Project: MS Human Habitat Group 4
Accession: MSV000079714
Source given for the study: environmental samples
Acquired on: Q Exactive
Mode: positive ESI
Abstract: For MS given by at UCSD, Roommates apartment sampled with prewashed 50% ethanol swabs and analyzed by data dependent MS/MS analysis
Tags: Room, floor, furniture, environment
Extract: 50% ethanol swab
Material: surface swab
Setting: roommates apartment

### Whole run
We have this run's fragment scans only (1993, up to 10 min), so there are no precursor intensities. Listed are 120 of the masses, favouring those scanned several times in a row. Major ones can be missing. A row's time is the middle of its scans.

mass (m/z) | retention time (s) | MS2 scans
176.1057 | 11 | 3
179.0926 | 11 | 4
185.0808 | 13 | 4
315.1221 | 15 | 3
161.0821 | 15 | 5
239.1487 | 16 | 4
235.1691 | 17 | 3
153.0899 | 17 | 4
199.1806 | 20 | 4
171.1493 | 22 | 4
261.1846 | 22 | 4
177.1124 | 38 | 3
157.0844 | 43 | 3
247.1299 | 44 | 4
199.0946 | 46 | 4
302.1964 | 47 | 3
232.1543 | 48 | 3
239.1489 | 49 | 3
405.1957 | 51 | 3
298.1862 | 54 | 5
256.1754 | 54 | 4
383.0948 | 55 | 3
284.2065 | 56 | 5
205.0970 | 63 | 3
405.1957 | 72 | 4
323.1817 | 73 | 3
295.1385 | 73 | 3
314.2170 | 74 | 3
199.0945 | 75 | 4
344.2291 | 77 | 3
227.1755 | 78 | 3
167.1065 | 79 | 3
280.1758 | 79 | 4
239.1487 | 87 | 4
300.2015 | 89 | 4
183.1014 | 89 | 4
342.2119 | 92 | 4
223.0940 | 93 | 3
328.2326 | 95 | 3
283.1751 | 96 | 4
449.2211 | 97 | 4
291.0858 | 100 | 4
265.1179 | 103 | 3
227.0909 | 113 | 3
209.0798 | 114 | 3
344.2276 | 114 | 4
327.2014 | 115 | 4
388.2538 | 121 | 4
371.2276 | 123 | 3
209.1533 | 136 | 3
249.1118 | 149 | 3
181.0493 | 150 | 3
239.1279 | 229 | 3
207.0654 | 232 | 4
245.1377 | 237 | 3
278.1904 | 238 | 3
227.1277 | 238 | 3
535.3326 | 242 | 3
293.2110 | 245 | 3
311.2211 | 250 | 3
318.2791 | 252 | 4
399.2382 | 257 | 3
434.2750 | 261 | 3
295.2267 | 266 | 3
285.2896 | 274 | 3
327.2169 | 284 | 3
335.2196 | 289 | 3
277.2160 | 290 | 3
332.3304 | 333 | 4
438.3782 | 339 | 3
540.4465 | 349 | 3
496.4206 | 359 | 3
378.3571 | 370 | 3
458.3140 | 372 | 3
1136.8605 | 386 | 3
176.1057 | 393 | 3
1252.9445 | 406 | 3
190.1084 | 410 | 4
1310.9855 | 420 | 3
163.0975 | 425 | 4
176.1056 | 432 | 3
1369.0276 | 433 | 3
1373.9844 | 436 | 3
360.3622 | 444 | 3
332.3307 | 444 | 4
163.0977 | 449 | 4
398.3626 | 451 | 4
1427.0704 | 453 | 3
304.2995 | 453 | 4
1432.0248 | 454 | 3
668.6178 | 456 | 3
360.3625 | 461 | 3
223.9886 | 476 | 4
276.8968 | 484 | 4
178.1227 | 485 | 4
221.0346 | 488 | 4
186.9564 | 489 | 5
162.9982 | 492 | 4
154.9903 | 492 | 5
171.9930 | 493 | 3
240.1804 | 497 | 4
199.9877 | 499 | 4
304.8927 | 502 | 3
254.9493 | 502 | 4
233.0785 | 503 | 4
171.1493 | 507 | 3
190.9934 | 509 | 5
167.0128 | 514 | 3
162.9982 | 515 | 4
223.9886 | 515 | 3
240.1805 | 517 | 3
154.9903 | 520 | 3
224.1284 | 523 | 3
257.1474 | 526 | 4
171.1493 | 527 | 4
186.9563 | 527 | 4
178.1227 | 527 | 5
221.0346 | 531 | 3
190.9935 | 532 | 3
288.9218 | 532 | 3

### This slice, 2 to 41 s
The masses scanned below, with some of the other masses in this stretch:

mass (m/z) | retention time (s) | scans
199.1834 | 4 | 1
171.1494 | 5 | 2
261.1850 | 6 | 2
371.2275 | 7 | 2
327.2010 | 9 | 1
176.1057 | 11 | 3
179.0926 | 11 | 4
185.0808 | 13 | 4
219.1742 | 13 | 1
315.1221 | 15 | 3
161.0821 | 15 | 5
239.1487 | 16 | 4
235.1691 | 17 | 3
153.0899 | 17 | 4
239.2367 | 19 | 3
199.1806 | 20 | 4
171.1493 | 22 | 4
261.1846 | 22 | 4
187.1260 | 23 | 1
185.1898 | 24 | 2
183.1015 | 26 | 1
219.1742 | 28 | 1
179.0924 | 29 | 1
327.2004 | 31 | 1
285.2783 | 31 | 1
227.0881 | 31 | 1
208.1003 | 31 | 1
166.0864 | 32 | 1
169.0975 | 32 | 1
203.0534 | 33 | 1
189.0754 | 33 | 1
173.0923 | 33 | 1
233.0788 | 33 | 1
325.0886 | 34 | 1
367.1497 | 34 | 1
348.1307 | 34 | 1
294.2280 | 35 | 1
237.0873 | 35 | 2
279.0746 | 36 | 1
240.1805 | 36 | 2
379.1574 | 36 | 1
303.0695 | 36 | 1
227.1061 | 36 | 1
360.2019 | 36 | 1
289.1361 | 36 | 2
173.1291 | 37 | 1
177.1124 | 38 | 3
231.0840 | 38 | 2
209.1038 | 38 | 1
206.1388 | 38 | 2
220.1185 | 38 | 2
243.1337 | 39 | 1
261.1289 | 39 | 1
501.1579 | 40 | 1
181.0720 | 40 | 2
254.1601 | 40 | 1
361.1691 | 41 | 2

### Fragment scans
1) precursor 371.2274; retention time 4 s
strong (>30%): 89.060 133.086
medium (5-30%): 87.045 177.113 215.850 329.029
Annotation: Octaethylene glycol, OCCOCCOCCOCCOCCOCCOCCOCCO; C16H34O9, [M+H]+. No standard was run. (p = 0.92). Class: Organooxygen compounds.
Possible structures for C16H34O9 [M+H]+ (probability): Octaethylene glycol, OCCOCCOCCOCCOCCOCCOCCOCCO 0.92; none of these 0.08
Peak assignments: 89.060 = C4H9O2+ from *CCOCCO

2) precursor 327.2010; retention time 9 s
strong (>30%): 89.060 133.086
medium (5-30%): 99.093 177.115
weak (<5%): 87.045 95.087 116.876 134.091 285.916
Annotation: heptaethylene glycol, OCCOCCOCCOCCOCCOCCOCCO; C14H30O8, [M+H]+. No standard was run. (p = 0.96). Class: Organooxygen compounds.
Possible structures for C14H30O8 [M+H]+ (probability): heptaethylene glycol, OCCOCCOCCOCCOCCOCCOCCO 0.96; none of these 0.04
Peak assignments: 89.060 = C4H9O2+ from *CCOCCO

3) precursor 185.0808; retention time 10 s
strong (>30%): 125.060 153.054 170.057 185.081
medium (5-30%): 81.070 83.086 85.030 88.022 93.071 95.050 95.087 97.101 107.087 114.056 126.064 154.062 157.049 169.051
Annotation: Ion C9H13O4+, likely [M+H]+ of C9H12O4; structure open. (p = 0.99). Class: Phenols.
Peak assignments: 185.081 = C9H13O4+ (precursor); 170.057 = C8H10O4+•; 157.049 = C7H9O4+ (C2H4 lost); 154.062 = C8H10O3+•; 153.054 = C8H9O3+ (CH4O lost); 125.060 = C7H9O2+ (C2H4O2 lost); 97.101 = C7H13+ (C2O4 lost); 83.086 = C6H11+; 81.070 = C6H9+

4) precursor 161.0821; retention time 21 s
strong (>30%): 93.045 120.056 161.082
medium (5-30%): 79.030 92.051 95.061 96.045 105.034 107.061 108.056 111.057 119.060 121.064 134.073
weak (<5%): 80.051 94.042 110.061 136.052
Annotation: The ion is C8H9N4+. (p = 0.97).
Peak assignments: 161.082 = C8H9N4+ (precursor); 121.064 = C6H7N3+•; 120.056 = C6H6N3+ (C2H3N lost); 119.060 = C7H7N2+ (CH2N2 lost); 108.056 = C5H6N3+ (C3H3N lost); 107.061 = C6H7N2+ (C2H2N2 lost); 95.061 = C5H7N2+ (C3H2N2 lost); 93.045 = C5H5N2+ (C3H4N2 lost); 79.030 = C4H3N2+ (C4H6N2 lost)

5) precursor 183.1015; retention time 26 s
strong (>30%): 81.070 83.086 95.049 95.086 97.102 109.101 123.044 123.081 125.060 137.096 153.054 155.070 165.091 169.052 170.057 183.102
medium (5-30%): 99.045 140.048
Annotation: Ion C10H15O3+, likely [M+H]+ of C10H14O3; structure open. (p = 0.85).
Peak assignments: 183.102 = C10H15O3+ (precursor); 165.091 = C10H13O2+ (H2O lost); 155.070 = C8H11O3+ (C2H4 lost); 153.054 = C8H9O3+ (C2H6 lost); 137.096 = C9H13O+ (CH2O2 lost); 125.060 = C7H9O2+ (C3H6O lost); 123.081 = C8H11O+ (C2H4O2 lost); 123.044 = C7H7O2+ (C3H8O lost); 109.101 = C8H13+ (C2H2O3 lost); 97.102 = C7H13+ (C3H2O3 lost); 95.086 = C7H11+ (C3H4O3 lost); 95.049 = C6H7O+ (C4H8O2 lost); 83.086 = C6H11+; 81.070 = C6H9+

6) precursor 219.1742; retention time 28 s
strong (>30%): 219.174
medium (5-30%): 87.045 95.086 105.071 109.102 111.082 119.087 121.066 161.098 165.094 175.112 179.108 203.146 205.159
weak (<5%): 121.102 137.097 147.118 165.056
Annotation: Best ion formula, uncertain: C15H23O+.

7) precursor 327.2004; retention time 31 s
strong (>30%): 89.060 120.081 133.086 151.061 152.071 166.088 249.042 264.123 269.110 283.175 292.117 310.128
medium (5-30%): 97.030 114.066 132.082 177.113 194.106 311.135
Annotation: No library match. No formula scored well. By mass alone: 120.081 C8H10N+, 89.060 C4H9O2+.

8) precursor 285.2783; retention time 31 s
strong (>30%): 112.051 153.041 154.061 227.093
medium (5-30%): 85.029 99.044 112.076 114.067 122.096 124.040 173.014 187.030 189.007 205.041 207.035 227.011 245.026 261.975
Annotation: Best ion formula, uncertain: C18H37O2+. Much of the strong signal is not assigned to this ion.

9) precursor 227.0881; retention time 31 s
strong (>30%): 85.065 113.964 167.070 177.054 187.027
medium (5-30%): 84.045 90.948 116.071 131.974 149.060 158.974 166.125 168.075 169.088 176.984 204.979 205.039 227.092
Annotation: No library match. No formula scored well. By mass alone: 85.065 C5H9O+.

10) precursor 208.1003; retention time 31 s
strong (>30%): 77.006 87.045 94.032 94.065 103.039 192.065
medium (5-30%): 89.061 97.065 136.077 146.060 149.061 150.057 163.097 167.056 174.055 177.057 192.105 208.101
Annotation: Best ion formula, uncertain: C8H18NO3S+. (p = 0.69).
Peak assignments: 208.101 = C8H18NO3S+ (precursor); 103.039 = C4H7O3+; 97.065 = C6H9O+; 94.065 = C6H8N+; 94.032 = C2H8NOS+; 87.045 = C4H7O2+; 77.006 = C2H5OS+

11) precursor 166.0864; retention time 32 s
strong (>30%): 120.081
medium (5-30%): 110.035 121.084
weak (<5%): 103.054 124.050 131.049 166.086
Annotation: Putatively Phenylalanine (C9H11NO2, [M+H]+): NC(Cc1ccccc1)C(=O)O. Class: Organic acids and derivatives > Carboxylic acids and derivatives.
Peak assignments: 166.086 = C9H12NO2+ (precursor); 131.049 = C9H7O+ (H2O + NH3 lost); 120.081 = C8H10N+ (CH2O2 lost); 103.054 = C8H7+ (CH5NO2 lost)

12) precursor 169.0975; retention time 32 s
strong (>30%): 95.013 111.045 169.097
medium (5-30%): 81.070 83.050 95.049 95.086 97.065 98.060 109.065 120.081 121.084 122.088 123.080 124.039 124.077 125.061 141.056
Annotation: Best ion formula, uncertain: C8H13N2O2+. (p = 0.68).
Peak assignments: 169.097 = C8H13N2O2+ (precursor); 124.039 = C6H6NO2+ (C2H7N lost); 111.045 = C6H7O2+ (C2H6N2 lost); 109.065 = C7H9O+ (CH4N2O lost); 98.060 = C5H8NO+ (C3H5NO lost); 97.065 = C6H9O+ (C2H4N2O lost); 95.086 = C7H11+ (CH2N2O2 lost); 95.049 = C6H7O+ (C2H6N2O lost); 95.013 = C5H3O2+ (C3H10N2 lost); 83.050 = C5H7O+ (C3H6N2O lost); 81.070 = C6H9+ (C2H4N2O2 lost)

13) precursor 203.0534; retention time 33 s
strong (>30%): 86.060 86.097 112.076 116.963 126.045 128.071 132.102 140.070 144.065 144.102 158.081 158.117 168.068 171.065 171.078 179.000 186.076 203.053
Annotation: Best ion formula, uncertain: C7H8N4NaO2+. This ion alone may not settle the call. Much of the strong signal is not assigned to this ion.

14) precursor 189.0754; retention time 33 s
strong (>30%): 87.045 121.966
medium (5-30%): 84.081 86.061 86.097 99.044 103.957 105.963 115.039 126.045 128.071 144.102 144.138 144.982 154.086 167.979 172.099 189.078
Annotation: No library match. No formula scored well. By mass alone: 128.071 C6H10NO2+, 115.039 C5H7O3+, 99.044 C5H7O2+, 87.045 C4H7O2+, 86.061 C4H8NO+, 84.081 C5H10N+.

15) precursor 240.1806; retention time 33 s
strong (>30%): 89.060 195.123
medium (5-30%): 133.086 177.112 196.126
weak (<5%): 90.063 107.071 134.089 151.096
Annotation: [M+NH4]+ of C10H22O5, probably 3,6,9,12-Tetraoxatetradecan-1-ol, CCOCCOCCOCCOCCO. (p = 0.73). Class: Organooxygen compounds.
Possible structures for C10H22O5 [M+NH4]+ (probability): 3,6,9,12-Tetraoxatetradecan-1-ol, CCOCCOCCOCCOCCO 0.73; none of these 0.27
Peak assignments: 195.123 = C8H19O5+ (C2H7N lost); 151.096 = C6H15O4+ from *OCCOCCOCCO; 107.071 = C4H11O3+ from *OCCOCCO; 89.060 = C4H9O2+

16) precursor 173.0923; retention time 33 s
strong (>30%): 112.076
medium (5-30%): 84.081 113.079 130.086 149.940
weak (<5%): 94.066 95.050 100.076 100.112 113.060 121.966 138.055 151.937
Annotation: Ion C7H13N2O3+, likely [M+H]+ of C7H12N2O3; structure open. (p = 0.87).
Peak assignments: 130.086 = C6H12NO2+ (HNCO lost); 113.060 = C6H9O2+ (CH4N2O lost); 112.076 = C6H10NO+ (CH3NO2 lost); 95.050 = C6H7O+ (CH6N2O2 lost); 84.081 = C5H10N+ (C2H3NO3 lost)

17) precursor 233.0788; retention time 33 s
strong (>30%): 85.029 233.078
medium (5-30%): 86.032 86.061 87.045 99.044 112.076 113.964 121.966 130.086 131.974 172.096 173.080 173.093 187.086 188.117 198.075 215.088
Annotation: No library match. No formula scored well. By mass alone: 112.076 C6H10NO+, 99.044 C5H7O2+, 87.045 C4H7O2+, 86.061 C4H8NO+, 85.029 C4H5O2+.

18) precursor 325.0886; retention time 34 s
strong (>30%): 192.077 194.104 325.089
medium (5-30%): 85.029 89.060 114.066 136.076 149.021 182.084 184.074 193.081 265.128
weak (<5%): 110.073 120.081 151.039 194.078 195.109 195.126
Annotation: Best ion formula, uncertain: C13H18NaO8+. A better scan would help confirm this.

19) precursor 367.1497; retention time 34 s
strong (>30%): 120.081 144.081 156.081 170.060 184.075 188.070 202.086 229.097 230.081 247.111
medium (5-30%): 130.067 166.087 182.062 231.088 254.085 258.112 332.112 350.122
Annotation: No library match. No formula scored well. Neutral losses: H2O + NH3 to 332.112. By mass alone: 156.081 C11H10N+, 144.081 C10H10N+, 120.081 C8H10N+.

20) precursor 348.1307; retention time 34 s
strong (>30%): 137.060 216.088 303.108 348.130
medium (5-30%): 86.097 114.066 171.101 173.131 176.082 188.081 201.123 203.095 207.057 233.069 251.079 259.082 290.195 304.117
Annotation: [M+H]+ of C15H17N5O5, probably Kinetin Riboside, OCC1OC(n2cnc3c(NCc4ccco4)ncnc32)C(O)C1O. (p = 0.81).
Possible structures for C15H17N5O5 [M+H]+ (probability): Kinetin Riboside, OCC1OC(n2cnc3c(NCc4ccco4)ncnc32)C(O)C1O 0.81; none of these 0.19
Peak assignments: 348.130 = C15H18N5O5+ (precursor); 304.117 = C14H16N4O4+•; 303.108 = C14H15N4O4+ (CH3NO lost); 259.082 = C12H11N4O3+ (C3H7NO2 lost); 216.088 = C10H10N5O+ from *n1cnc2c(NCc3ccco3)ncnc21; 188.081 = C10H10N3O+; 176.082 = C9H10N3O+; 171.101 = C9H15O3+; 137.060 = C8H9O2+; 114.066 = C4H8N3O+; 86.097 = C5H12N+

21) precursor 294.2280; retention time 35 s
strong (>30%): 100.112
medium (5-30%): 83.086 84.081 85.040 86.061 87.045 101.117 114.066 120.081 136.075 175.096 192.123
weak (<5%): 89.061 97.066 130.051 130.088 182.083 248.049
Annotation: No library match. Formula candidates: C14H32NO5+, score 0.43. By mass alone: 100.112 C6H14N+, 86.061 C4H8NO+, 85.040 C3H5N2O+, 84.081 C5H10N+, 83.086 C6H11+.

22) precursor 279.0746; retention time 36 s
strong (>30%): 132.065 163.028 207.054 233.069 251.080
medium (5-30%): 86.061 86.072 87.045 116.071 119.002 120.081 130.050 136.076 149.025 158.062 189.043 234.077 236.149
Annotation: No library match. No formula scored well. Neutral losses: CO to 251.080, CH2O2 to 233.069. By mass alone: 132.065 C5H10NO3+, 130.050 C5H8NO3+, 120.081 C8H10N+, 116.071 C5H10NO2+, 86.061 C4H8NO+.

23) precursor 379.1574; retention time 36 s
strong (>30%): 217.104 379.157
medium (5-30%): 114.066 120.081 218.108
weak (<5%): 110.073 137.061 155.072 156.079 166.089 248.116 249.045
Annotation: Ion C14H28NaO10+, likely [M+Na]+ of C14H28O10; structure open. (p = 0.87).
Possible structures for C14H28O10 [M+Na]+ (probability): OCCOCCOCCOCCOC1OC(CO)C(O)C(O)C1O 0.48; none of these 0.52
Peak assignments: 379.157 = C14H28NaO10+ (precursor); 217.104 = C8H18NaO5+

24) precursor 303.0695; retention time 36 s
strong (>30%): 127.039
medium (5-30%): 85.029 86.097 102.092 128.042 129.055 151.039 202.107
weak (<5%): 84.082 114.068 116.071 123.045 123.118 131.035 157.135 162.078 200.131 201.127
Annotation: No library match. Formula candidates: C6H16N4O8P+, score 0.09. Neutral losses: C6H8O6 to 127.039. By mass alone: 102.092 C5H12NO+, 86.097 C5H12N+, 85.029 C4H5O2+.

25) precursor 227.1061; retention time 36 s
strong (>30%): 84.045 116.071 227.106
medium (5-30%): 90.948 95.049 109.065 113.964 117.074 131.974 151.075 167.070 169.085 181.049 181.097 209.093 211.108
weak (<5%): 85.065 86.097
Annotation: Best ion formula, uncertain: C15H15O2+. The call may need more than this one scan. Much of the strong signal is not assigned to this ion.

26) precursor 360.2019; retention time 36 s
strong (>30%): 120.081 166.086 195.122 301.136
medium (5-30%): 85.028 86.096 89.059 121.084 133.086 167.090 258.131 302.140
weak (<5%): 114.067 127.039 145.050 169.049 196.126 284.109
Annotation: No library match. No formula scored well. By mass alone: 120.081 C8H10N+, 89.059 C4H9O2+, 86.096 C5H12N+, 85.028 C4H5O2+.

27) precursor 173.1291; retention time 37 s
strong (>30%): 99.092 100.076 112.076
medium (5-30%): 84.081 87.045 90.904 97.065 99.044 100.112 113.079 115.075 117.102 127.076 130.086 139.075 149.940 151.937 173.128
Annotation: Ion C8H17N2O2+, likely [M+H]+ of C8H16N2O2; structure open. (p = 0.78). Class: Carboxylic acids and derivatives.
Peak assignments: 173.128 = C8H17N2O2+ (precursor); 130.086 = C6H12NO2+ (C2H5N lost); 127.076 = C7H11O2+ (CH6N2 lost); 117.102 = C5H13N2O+ (C3H4O lost); 115.075 = C6H11O2+ (C2H6N2 lost); 112.076 = C6H10NO+ (C2H7NO lost); 100.112 = C6H14N+ (C2H3NO2 lost); 100.076 = C5H10NO+ (C3H7NO lost); 99.092 = C5H11N2+ (C3H6O2 lost); 99.044 = C5H7O2+ (C3H10N2 lost); 97.065 = C6H9O+ (C2H8N2O lost); 87.045 = C4H7O2+ (C4H10N2 lost); 84.081 = C5H10N+ (C3H7NO2 lost)

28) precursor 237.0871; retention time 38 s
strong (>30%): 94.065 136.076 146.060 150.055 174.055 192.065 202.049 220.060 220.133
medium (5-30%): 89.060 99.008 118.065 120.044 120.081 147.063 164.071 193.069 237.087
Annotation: [M+H]+ of C11H12N2O4. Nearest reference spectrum Formylkynurenine, NC(CC(=O)c1ccccc1NC=O)C(=O)O; the fit is partial, so an isomer is as likely. Compound class: Organooxygen compounds.
Peak assignments: 237.087 = C11H13N2O4+ (precursor); 220.060 = C11H10NO4+ (NH3 lost); 202.049 = C11H8NO3+ (H2O + NH3 lost); 192.065 = C10H10NO3+ (CH3NO lost); 174.055 = C10H8NO2+ (CH5NO2 lost); 164.071 = C9H10NO2+ (C2H3NO2 lost); 150.055 = C8H8NO2+ (C3H5NO2 lost); 146.060 = C9H8NO+ (C2H5NO3 lost); 136.076 = C8H10NO+; 120.044 = C7H6NO+; 118.065 = C8H8N+; 99.008 = C4H3O3+; 94.065 = C6H8N+

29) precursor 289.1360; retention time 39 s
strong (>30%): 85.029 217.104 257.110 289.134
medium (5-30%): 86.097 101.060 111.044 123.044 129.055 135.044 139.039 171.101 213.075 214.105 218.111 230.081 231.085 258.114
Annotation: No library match. No formula scored well. Neutral losses: CH4O to 257.110, C2H5NO2 to 214.105. By mass alone: 101.060 C5H9O2+, 86.097 C5H12N+, 85.029 C4H5O2+.

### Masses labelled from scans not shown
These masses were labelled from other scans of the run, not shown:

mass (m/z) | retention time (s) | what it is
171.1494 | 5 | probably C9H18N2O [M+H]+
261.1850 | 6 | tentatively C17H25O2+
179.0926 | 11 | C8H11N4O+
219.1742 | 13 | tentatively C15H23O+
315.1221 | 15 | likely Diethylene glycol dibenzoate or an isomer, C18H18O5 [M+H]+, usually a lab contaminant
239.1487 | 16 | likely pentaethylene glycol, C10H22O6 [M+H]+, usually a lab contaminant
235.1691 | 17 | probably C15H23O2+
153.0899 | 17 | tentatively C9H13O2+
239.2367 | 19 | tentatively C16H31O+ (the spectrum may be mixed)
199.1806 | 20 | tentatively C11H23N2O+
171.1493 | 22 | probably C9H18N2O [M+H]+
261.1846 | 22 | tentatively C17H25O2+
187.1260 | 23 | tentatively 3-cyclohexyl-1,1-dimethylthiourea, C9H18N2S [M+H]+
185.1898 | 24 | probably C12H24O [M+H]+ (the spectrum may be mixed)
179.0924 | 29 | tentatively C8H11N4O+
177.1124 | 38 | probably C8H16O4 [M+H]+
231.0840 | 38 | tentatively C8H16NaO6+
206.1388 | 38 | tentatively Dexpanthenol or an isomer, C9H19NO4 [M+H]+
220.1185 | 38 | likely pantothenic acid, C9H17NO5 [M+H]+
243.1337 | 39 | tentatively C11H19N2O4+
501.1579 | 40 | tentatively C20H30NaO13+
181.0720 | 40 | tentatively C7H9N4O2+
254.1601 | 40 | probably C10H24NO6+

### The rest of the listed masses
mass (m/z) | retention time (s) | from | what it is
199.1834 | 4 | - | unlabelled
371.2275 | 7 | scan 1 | Octaethylene glycol, C16H34O9 [M+H]+, usually a lab contaminant
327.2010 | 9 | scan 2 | heptaethylene glycol, C14H30O8 [M+H]+, usually a lab contaminant
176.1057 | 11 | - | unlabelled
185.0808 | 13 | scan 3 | probably C9H12O4 [M+H]+
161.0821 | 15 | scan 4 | C8H9N4+
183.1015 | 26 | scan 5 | probably C10H14O3 [M+H]+
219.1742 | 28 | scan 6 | tentatively C15H23O+
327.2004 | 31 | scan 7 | unlabelled
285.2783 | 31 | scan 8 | tentatively C18H37O2+ (the spectrum may be mixed)
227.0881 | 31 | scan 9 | unlabelled
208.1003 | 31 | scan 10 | tentatively C8H18NO3S+
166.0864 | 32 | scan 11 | putatively Phenylalanine, C9H11NO2 [M+H]+
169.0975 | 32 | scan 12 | tentatively C8H13N2O2+
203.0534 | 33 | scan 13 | tentatively C7H8N4NaO2+ (the spectrum may be mixed)
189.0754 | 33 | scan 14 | unlabelled
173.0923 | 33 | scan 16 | probably C7H12N2O3 [M+H]+
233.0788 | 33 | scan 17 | unlabelled
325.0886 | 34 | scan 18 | tentatively C13H18NaO8+
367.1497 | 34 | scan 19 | unlabelled
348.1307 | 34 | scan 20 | likely Kinetin Riboside, C15H17N5O5 [M+H]+
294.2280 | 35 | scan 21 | unlabelled
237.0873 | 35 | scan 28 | tentatively Formylkynurenine or an isomer, C11H12N2O4 [M+H]+
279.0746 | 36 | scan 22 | unlabelled
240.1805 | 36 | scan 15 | likely 3,6,9,12-Tetraoxatetradecan-1-ol, C10H22O5 [M+NH4]+, usually a lab contaminant
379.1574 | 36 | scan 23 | probably C14H28O10 [M+Na]+
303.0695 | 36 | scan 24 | unlabelled
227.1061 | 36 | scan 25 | tentatively C15H15O2+ (the spectrum may be mixed)
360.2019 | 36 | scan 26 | unlabelled
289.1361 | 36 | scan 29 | unlabelled
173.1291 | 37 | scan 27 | probably C8H16N2O2 [M+H]+
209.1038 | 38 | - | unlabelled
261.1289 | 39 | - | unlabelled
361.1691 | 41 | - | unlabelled